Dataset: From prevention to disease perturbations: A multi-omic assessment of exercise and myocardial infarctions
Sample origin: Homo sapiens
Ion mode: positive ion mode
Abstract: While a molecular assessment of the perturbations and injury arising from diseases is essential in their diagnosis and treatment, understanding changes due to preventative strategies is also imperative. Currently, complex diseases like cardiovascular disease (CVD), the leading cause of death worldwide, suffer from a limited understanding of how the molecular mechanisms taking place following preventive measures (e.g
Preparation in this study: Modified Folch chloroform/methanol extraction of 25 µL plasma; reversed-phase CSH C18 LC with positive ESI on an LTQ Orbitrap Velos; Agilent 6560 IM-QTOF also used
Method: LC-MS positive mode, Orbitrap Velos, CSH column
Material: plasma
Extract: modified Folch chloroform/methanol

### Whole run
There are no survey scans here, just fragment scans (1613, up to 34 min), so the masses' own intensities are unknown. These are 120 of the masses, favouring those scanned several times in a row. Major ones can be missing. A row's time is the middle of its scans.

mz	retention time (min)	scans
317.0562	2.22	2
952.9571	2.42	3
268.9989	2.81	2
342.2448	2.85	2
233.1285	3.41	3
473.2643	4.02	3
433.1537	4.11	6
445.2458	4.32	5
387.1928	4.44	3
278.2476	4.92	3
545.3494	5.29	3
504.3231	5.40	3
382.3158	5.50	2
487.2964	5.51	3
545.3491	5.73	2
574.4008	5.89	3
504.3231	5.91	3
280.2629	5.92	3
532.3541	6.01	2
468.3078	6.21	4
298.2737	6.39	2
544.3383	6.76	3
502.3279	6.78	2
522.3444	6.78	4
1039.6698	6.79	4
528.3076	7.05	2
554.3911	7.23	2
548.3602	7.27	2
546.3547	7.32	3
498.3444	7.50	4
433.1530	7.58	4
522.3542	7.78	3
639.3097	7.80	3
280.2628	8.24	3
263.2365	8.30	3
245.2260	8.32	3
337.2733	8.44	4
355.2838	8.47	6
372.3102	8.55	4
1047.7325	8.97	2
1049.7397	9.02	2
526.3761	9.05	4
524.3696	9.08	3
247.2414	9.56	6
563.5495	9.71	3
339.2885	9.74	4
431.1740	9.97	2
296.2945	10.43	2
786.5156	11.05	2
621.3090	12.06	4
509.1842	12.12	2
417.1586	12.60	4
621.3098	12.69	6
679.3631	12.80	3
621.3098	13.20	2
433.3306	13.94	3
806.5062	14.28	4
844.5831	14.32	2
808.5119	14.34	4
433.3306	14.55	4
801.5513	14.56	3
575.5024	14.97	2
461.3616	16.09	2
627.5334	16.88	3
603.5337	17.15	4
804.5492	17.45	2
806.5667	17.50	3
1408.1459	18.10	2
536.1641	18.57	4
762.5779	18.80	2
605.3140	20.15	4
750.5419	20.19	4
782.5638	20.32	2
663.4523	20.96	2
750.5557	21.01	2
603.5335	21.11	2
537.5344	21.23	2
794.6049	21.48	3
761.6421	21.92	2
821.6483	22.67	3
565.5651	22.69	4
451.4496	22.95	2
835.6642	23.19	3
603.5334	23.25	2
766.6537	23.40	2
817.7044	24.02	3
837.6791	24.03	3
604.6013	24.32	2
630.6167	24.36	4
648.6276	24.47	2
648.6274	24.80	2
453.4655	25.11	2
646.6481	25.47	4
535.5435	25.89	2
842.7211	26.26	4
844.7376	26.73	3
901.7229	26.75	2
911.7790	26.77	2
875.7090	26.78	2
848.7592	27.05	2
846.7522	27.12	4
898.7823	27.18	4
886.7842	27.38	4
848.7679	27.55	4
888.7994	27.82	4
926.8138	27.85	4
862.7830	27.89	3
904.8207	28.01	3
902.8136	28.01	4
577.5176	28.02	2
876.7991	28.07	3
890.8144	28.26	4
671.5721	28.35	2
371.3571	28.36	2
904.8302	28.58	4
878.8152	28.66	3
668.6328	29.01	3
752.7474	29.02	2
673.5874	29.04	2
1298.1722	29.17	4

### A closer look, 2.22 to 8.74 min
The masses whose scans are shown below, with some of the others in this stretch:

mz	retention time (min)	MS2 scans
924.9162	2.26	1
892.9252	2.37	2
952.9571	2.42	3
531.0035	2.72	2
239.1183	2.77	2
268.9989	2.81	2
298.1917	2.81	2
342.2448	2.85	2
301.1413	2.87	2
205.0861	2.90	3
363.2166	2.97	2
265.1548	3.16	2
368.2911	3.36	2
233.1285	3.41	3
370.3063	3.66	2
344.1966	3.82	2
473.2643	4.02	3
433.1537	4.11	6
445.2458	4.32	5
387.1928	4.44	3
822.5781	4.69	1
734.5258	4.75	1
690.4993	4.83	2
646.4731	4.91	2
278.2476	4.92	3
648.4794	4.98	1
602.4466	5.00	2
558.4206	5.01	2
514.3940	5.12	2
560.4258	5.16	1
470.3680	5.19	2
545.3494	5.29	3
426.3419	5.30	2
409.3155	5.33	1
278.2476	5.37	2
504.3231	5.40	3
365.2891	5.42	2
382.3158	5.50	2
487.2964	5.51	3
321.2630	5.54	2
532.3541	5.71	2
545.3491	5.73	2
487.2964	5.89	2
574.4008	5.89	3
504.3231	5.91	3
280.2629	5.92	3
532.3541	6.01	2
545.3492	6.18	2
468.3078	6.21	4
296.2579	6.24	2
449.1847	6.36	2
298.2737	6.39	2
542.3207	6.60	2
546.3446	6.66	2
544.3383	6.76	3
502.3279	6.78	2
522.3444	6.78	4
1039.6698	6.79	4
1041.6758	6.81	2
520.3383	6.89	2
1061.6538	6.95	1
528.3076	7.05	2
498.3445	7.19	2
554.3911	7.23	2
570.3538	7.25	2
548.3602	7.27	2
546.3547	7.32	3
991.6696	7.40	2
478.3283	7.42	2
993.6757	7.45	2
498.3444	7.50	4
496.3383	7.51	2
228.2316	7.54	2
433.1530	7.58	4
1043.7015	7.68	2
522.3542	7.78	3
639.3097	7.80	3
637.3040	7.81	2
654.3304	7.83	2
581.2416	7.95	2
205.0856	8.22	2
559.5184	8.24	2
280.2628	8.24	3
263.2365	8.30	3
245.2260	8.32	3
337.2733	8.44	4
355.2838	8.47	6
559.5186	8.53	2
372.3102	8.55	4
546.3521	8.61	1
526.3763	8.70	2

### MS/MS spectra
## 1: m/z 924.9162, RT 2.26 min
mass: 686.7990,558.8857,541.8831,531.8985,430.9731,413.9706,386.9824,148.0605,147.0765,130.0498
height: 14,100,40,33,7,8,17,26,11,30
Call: Fragments with one fitting formula: 148.0605 C5H10NO4+, 147.0765 C5H11N2O3+, 130.0498 C5H8NO3+.

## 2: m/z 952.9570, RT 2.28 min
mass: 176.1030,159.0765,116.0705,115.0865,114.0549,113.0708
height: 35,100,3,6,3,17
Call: Fragments with one fitting formula: 159.0765 C6H11N2O3+, 115.0865 C5H11N2O+, 113.0708 C5H9N2O+.

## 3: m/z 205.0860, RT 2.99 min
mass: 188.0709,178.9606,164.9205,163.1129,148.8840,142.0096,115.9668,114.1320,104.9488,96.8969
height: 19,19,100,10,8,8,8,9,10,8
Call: Ion formula probably C12H13O3+. This scan alone may not settle the call.

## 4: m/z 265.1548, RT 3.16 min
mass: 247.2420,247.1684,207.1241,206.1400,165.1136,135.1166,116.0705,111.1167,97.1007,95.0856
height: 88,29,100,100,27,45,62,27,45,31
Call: Ion formula probably C14H21N2O3+. This spectrum alone may not be enough to confirm it.

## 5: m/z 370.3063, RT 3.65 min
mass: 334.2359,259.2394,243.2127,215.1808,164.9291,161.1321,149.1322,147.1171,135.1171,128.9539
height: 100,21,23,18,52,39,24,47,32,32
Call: Fragments with one fitting formula: 161.1321 C12H17+, 149.1322 C11H17+, 147.1171 C11H15+, 135.1171 C10H15+.

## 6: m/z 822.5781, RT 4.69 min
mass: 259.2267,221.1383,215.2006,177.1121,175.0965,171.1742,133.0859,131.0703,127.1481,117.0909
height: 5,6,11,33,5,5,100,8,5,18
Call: Fragments with one fitting formula: 133.0859 C6H13O3+, 131.0703 C6H11O3+, 117.0909 C6H13O2+. Possible markers: 133.0859 (polyethylene glycol unit).

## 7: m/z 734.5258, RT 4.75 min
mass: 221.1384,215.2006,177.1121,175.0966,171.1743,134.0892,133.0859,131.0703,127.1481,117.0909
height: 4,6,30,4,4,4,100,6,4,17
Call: Fragments with one fitting formula: 133.0859 C6H13O3+, 131.0703 C6H11O3+, 117.0909 C6H13O2+. Possible markers: 133.0859 (polyethylene glycol unit).

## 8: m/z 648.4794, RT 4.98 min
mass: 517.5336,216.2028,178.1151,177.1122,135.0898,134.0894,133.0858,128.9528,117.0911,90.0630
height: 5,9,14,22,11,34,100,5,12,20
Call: Tentatively CCCCCCCCCOCCOCCOCCOCCOCCOCCOCCOCCOCCOCCOCCO (C31H64O12, [M+NH4]+). The selected precursor is its M+2 isotope peak. Confidence 0.52.

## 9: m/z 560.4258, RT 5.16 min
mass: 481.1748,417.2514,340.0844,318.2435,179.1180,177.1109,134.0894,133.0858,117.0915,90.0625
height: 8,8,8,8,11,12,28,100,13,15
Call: Fragments with one fitting formula: 133.0858 C6H13O3+, 117.0915 C6H13O2+. Possible markers: 133.0858 (polyethylene glycol unit).

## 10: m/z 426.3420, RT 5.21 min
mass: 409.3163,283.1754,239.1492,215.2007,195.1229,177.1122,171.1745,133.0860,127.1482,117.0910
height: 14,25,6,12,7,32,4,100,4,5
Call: Tentatively CCCCCCCCCOCCOCCOCCOCCOCCOCCO (C21H44O7, [M+NH4]+). Confidence 0.53. Class: Organooxygen compounds.
Structure candidates for C21H44O7 [M+NH4]+, most likely first: CCCCCCCCCOCCOCCOCCOCCOCCOCCO, p=53%; CC(C)CCCCCCOCCOCCOCCOCCOCCOCCO (in silico), p=3%; not listed, p=44%
Fragment ions: 117.0910 = C6H13O2+; 127.1482 = C9H19+; 133.0860 = C6H13O3+; 171.1745 = C11H23O+; 177.1122 = C8H17O4+; 195.1229 = C8H19O5+; 215.2007 = C13H27O2+; 239.1492 = C10H23O6+; 283.1754 = C12H27O7+; 409.3163 = C21H45O7+

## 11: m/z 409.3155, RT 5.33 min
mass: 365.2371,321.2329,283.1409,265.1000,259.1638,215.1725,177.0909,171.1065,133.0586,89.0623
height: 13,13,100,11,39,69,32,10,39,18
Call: Appears at about the same time as scan 10, and the two masses fit one molecule, C21H44O7, as [M+NH4]+ there and [M+H]+ here. So this ion is probably C21H45O7+.

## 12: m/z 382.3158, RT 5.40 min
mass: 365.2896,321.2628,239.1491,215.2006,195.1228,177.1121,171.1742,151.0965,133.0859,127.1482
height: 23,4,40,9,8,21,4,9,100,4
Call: Likely formula C19H40O6 ([M+NH4]+, ion C19H44NO6+). Confidence 0.99. Class: Organooxygen compounds.
Structure candidates for C19H40O6 [M+NH4]+, most likely first: 3,6,9,12,15-Pentaoxatetracosan-1-ol, CCCCCCCCCOCCOCCOCCOCCOCCO, p=41%; CC(C)CCCCCCOCCOCCOCCOCCOCCO, p=11%; CCC(C)CCCCCOCCOCCOCCOCCOCCO, p=5%; CCCCCC(C)CCOCCOCCOCCOCCOCCO, p=4%; not listed, p=39%
Fragment ions: 127.1482 = C9H19+; 133.0859 = C6H13O3+; 151.0965 = C6H15O4+; 177.1121 = C8H17O4+; 195.1228 = C8H19O5+; 239.1491 = C10H23O6+; 365.2896 = C19H41O6+

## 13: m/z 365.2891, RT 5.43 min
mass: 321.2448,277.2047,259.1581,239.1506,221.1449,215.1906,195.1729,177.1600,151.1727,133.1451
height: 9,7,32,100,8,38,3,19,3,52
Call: Elutes with scan 12, and together they fit one molecule, C19H40O6, as [M+NH4]+ there and [M+H]+ here. The ion is then C19H41O6+.

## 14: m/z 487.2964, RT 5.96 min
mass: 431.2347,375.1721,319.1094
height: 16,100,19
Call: Tentatively CC(C)(C)c1cc2c(c(C(C)(C)C)c1)OP(=O)(O)Oc1c(cc(C(C)(C)C)cc1C(C)(C)C)C2 (C29H43O4P, [M+H]+). Confidence 0.54. Class: Organic phosphoric acids and derivatives.
Structure candidates for C29H43O4P [M+H]+, most likely first: CC(C)(C)c1cc2c(c(C(C)(C)C)c1)OP(=O)(O)Oc1c(cc(C(C)(C)C)cc1C(C)(C)C)C2, p=54%; CC(C)(C)c1ccc2c(C(C)(C)C)c1Cc1c(C(C)(C)C)ccc(c1C(C)(C)C)OP(=O)(O)O2, p=4%; COP1(=O)Oc2c(cc(C(C)(C)C)cc2C(C)(C)C)-c2cc(C(C)(C)C)cc(C(C)(C)C)c2O1, p=4%; CC(C)(C)c1cc2c(c(C(C)(C)C)c1)Cc1c(cc(C(C)(C)C)cc1C(C)(C)C)OP(=O)(O)O2, p=4%; not listed, p=34%
Fragment ions: 319.1094 = C17H20O4P+; 375.1721 = C21H28O4P+; 431.2347 = C25H36O4P+

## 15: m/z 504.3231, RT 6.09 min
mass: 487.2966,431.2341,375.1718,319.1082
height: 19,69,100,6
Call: Comes out with scan 14, and together they fit one molecule, C29H43O4P, as [M+H]+ there and [M+NH4]+ here. The ion is then C29H47NO4P+.
Structure candidates for C29H43O4P [M+NH4]+, most likely first: CC(C)(C)c1cc2c(c(C(C)(C)C)c1)OP(=O)(O)Oc1c(cc(C(C)(C)C)cc1C(C)(C)C)C2, p=47%; not listed, p=53%
Fragment ions: 319.1082 = C17H20O4P+; 375.1718 = C21H28O4P+; 431.2341 = C25H36O4P+; 487.2966 = C29H44O4P+

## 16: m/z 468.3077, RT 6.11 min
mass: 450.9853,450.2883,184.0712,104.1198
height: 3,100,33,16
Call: Ion formula probably C22H47NO7P+. Much of the strong signal is not assigned to this ion.

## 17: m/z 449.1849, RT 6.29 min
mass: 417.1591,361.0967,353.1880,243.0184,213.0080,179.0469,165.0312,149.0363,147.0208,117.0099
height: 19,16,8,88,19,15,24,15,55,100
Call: Ion formula probably C20H35O7P2+. Confidence 0.58.
Fragment ions: 147.0208 = C5H8O3P+; 149.0363 = C5H10O3P+; 165.0312 = C5H10O4P+; 179.0469 = C6H12O4P+; 213.0080 = C5H11O5P2+; 243.0184 = C6H13O6P2+; 353.1880 = C19H30O4P+; 361.0967 = C15H23O6P2+; 417.1591 = C19H31O6P2+

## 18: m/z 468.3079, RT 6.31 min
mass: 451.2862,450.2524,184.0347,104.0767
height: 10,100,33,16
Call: Composition C22H47NO7P+; not identified further. This scan alone may not settle the call. Much of the strong signal is not assigned to this ion.

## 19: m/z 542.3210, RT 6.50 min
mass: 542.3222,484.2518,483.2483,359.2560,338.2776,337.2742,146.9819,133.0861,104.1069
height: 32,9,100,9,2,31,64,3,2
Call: Likely formula C26H50NO7P ([M+Na]+, ion C26H50NNaO7P+). Confidence 0.98. Class: Glycerophospholipids.
Fragment ions: 146.9819 = C2H5NaO4P+; 337.2742 = C21H37O3+; 359.2560 = C21H36NaO3+; 483.2483 = C23H41NaO7P+; 542.3222 = precursor

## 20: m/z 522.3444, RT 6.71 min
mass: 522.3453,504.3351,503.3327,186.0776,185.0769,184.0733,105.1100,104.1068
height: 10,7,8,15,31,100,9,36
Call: A weak lead: LPC 18:2, C26H50NO7P, [M+H]+. The selected precursor is its M+2 isotope peak. Confidence 0.61.

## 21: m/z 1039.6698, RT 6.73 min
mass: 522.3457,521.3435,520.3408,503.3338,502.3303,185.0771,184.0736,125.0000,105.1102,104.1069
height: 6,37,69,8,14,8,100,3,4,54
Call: Ion formula probably C52H101N2O14P2+. Confidence 0.84. Class: Glycerophospholipids.
Fragment ions: 104.1069 = C5H14NO+; 184.0736 = C5H15NO4P+

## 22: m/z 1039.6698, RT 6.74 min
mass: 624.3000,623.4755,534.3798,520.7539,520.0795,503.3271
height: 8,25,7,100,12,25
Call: Ion formula probably C52H101N2O14P2+. This scan alone may not settle the call. Much of the strong signal is not assigned to this ion.

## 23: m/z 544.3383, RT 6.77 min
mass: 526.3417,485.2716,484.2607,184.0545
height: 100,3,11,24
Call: Composition C28H51NO7P+; not identified further. This scan alone may not settle the call. Much of the strong signal is not assigned to this ion.

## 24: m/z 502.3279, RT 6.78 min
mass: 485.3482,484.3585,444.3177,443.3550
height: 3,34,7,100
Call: Ion formula probably C26H49NO6P+. This scan alone may not settle the call.

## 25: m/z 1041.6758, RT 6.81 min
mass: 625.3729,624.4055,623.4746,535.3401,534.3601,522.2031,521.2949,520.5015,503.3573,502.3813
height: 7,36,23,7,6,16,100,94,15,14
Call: Ion formula probably C52H101N2O14P2+. The selected precursor is its M+2 isotope peak.

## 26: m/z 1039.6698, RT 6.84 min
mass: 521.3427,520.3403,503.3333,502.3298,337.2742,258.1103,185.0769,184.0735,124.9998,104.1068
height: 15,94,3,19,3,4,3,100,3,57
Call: Ion formula probably C52H101N2O14P2+. Confidence 0.84. Class: Glycerophospholipids.
Fragment ions: 104.1068 = C5H14NO+; 184.0735 = C5H15NO4P+

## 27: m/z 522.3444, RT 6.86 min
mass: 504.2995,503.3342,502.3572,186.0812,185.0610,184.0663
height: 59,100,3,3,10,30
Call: Ion formula probably C26H51NO7P+. The selected precursor is its M+2 isotope peak.

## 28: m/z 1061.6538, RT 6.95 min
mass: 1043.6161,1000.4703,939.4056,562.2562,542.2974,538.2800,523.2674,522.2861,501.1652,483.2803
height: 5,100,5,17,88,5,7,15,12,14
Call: Composition C52H100N2NaO14P2+; not identified further. Another ion of the same compound would help confirm this. Much of the strong signal is not assigned to this ion.

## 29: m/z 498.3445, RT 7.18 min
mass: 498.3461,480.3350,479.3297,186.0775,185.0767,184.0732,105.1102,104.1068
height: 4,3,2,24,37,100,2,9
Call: Ion formula probably C24H51NO7P+. The selected precursor is its M+2 isotope peak. Confidence 0.66.

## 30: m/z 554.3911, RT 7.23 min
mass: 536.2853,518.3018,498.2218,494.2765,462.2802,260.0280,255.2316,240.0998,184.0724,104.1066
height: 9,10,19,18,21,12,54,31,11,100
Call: Ion formula probably C26H57N3O7P+. This scan alone may not settle the call. Confidence 0.70.
Fragment ions: 104.1066 = C5H14NO+; 240.0998 = C8H19NO5P+; 255.2316 = C16H31O2+

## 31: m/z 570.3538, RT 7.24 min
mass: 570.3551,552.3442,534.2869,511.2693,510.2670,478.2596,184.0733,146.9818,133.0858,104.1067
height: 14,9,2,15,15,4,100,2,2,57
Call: Lipid LPC 22:5 (C30H52NO7P, [M+H]+); chains and positions are not fixed. Confidence 0.91.
Fragment ions: 104.1067 = C5H14NO+; 184.0733 = C5H15NO4P+; 552.3442 = C30H51NO6P+; 570.3551 = precursor

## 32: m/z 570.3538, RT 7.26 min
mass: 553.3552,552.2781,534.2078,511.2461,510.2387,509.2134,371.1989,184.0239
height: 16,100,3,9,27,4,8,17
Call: Composition C30H53NO7P+; not identified further. This scan alone may not settle the call. Much of the strong signal is not assigned to this ion.

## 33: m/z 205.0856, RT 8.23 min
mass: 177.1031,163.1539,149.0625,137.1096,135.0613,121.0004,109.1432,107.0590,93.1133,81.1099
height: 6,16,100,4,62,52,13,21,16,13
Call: Composition C12H13O3+; not identified further. This scan alone may not settle the call. Much of the strong signal is not assigned to this ion.

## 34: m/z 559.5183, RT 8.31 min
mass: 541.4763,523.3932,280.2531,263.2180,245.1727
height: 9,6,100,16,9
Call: Ion formula probably C36H67N2O2+. This scan alone may not settle the call.

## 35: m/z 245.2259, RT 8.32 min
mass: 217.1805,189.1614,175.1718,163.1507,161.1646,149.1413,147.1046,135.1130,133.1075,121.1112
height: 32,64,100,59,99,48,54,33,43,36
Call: Ion formula probably C18H29+. May be an in-source fragment. Much of the strong signal is not assigned to this ion.

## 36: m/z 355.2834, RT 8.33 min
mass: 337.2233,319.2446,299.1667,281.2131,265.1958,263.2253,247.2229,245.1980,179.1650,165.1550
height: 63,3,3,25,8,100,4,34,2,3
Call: Composition C21H39O4+; not identified further. This scan alone may not settle the call. Much of the strong signal is not assigned to this ion.

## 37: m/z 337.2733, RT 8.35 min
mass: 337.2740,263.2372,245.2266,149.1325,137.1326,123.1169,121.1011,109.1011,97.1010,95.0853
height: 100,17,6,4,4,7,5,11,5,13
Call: Composition C21H37O3+; not identified further. Confidence 1.00.
Fragment ions: 95.0853 = C7H11+; 97.1010 = C7H13+; 109.1011 = C8H13+; 121.1011 = C9H13+; 123.1169 = C9H15+; 137.1326 = C10H17+; 149.1325 = C11H17+; 245.2266 = C18H29+; 263.2372 = C18H31O+; 337.2740 = precursor

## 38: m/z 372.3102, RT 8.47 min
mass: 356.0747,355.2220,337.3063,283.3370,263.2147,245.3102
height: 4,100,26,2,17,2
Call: Ion formula probably C21H42NO4+. Much of the strong signal is not assigned to this ion.

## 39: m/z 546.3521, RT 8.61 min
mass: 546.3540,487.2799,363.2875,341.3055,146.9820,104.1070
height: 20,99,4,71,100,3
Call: Likely the lipid LPC 18:0 (C26H54NO7P, [M+Na]+). Confidence 0.74.
Fragment ions: 146.9820 = C2H5NaO4P+; 341.3055 = C21H41O3+; 487.2799 = C23H45NaO7P+; 546.3540 = precursor

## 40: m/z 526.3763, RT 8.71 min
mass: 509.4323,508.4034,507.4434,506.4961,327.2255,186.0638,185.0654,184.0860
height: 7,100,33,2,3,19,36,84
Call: Ion formula probably C26H55NO7P+. The selected precursor is its M+2 isotope peak.

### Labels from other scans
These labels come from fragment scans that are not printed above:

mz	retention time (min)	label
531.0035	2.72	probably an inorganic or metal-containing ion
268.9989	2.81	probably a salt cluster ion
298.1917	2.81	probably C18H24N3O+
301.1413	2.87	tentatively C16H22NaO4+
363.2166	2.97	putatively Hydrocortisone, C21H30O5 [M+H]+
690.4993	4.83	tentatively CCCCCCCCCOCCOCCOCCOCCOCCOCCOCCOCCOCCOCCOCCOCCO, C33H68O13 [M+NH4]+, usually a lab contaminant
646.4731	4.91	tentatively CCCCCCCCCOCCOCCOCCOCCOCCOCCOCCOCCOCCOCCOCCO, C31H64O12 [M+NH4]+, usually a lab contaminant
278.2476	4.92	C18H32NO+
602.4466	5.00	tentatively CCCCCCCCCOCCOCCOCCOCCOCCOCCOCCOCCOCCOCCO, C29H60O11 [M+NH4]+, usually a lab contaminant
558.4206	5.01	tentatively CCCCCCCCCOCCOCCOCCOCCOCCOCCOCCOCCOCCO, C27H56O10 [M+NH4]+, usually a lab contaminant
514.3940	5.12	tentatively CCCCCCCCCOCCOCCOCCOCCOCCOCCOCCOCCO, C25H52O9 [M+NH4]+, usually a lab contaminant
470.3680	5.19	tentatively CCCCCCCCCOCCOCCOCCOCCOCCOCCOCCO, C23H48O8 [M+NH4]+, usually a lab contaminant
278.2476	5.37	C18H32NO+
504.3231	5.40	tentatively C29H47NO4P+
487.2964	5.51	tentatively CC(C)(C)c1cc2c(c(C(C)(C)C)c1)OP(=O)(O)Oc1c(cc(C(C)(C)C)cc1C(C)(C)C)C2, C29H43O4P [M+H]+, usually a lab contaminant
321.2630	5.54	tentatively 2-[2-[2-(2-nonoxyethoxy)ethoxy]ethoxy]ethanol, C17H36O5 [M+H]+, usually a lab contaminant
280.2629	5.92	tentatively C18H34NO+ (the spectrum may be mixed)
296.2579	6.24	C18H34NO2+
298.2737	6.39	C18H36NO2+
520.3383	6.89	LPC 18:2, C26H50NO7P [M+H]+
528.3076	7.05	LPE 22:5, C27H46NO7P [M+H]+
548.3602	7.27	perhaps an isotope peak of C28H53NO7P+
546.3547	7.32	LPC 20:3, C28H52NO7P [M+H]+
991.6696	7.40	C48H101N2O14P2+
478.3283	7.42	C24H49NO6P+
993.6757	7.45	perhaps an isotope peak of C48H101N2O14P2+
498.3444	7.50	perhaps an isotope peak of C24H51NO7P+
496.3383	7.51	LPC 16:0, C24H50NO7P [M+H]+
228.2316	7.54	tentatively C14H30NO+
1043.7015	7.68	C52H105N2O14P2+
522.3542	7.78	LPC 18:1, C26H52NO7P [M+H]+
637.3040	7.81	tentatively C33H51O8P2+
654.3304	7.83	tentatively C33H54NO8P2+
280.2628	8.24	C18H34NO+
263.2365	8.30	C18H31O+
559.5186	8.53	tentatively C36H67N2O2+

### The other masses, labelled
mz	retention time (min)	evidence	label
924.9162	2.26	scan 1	unknown
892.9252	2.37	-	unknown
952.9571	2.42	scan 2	unknown
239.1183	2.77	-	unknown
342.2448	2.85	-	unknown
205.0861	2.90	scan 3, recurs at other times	tentatively C12H13O3+ (perhaps background, or a peak's tail)
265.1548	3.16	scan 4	tentatively C14H21N2O3+
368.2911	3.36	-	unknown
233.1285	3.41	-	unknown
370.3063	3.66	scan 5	unknown
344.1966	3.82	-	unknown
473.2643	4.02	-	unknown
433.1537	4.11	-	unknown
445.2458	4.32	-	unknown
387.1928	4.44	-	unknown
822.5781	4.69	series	likely a PEG-type polymer or detergent, one of a series 44.026 Da apart in neutral mass
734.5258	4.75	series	likely a PEG-type polymer or detergent, one of a series 44.026 Da apart in neutral mass
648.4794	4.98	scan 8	perhaps an isotope peak of C31H68NO12+
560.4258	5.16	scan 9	unknown
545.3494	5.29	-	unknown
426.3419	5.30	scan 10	tentatively CCCCCCCCCOCCOCCOCCOCCOCCOCCO, C21H44O7 [M+NH4]+, usually a lab contaminant
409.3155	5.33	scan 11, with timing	probably [M+H]+ of the molecule that gives 426.3419 (tentatively CCCCCCCCCOCCOCCOCCOCCOCCOCCO), usually a lab contaminant
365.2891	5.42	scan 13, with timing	probably [M+H]+ of the molecule that gives 382.3158 (C19H40O6), in a PEG-type series, so probably a contaminant
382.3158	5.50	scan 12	probably C19H40O6 [M+NH4]+, in a PEG-type series, so probably a contaminant
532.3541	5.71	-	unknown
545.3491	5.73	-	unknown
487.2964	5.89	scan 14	tentatively CC(C)(C)c1cc2c(c(C(C)(C)C)c1)OP(=O)(O)Oc1c(cc(C(C)(C)C)cc1C(C)(C)C)C2, C29H43O4P [M+H]+, usually a lab contaminant
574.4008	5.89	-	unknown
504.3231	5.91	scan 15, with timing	probably [M+NH4]+ of the molecule that gives 487.2964 (C29H43O4P), usually a lab contaminant
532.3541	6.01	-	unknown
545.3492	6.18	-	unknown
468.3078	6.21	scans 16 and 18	tentatively C22H47NO7P+ (the spectrum may be mixed)
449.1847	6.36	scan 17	tentatively C20H35O7P2+
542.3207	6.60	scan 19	probably C26H50NO7P [M+Na]+
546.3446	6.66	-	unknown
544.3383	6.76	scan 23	probably C28H51NO7P+ (the spectrum may be mixed)
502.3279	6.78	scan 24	tentatively C26H49NO6P+
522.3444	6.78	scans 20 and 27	perhaps an isotope peak of C26H51NO7P+
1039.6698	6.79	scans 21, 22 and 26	tentatively C52H101N2O14P2+
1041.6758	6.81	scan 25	perhaps an isotope peak of C52H101N2O14P2+
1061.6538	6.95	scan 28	probably C52H100N2NaO14P2+ (the spectrum may be mixed)
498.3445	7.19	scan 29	perhaps an isotope peak of C24H51NO7P+
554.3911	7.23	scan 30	tentatively C26H57N3O7P+
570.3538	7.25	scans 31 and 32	LPC 22:5, C30H52NO7P [M+H]+
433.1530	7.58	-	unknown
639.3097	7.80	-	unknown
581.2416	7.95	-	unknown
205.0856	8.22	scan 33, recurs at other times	probably C12H13O3+ (the spectrum may be mixed) (perhaps background, or a peak's tail)
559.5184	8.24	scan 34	tentatively C36H67N2O2+
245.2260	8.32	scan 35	tentatively C18H29+ (the spectrum may be mixed)
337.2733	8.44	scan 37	C21H37O3+
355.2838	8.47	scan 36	probably C21H39O4+ (the spectrum may be mixed)
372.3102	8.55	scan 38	tentatively C21H42NO4+ (the spectrum may be mixed)
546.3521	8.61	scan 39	likely LPC 18:0, C26H54NO7P [M+Na]+
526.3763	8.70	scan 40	perhaps an isotope peak of C26H55NO7P+

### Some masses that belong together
- At 5.30 min, 2 masses probably come from one molecule, tentatively CCCCCCCCCOCCOCCOCCOCCOCCOCCO (C21H44O7), usually a lab contaminant: 426.3419 [M+NH4]+ and 409.3155 [M+H]+.
- At 5.50 min, 2 masses probably come from one molecule, C19H40O6, in a PEG-type series, so probably a contaminant: 382.3158 [M+NH4]+ and 365.2891 [M+H]+.
- At 5.89 min, 2 masses probably come from one molecule, tentatively CC(C)(C)c1cc2c(c(C(C)(C)C)c1)OP(=O)(O)Oc1c(cc(C(C)(C)C)cc1C(C)(C)C)C2 (C29H43O4P), usually a lab contaminant: 487.2964 [M+H]+ and 504.3231 [M+NH4]+.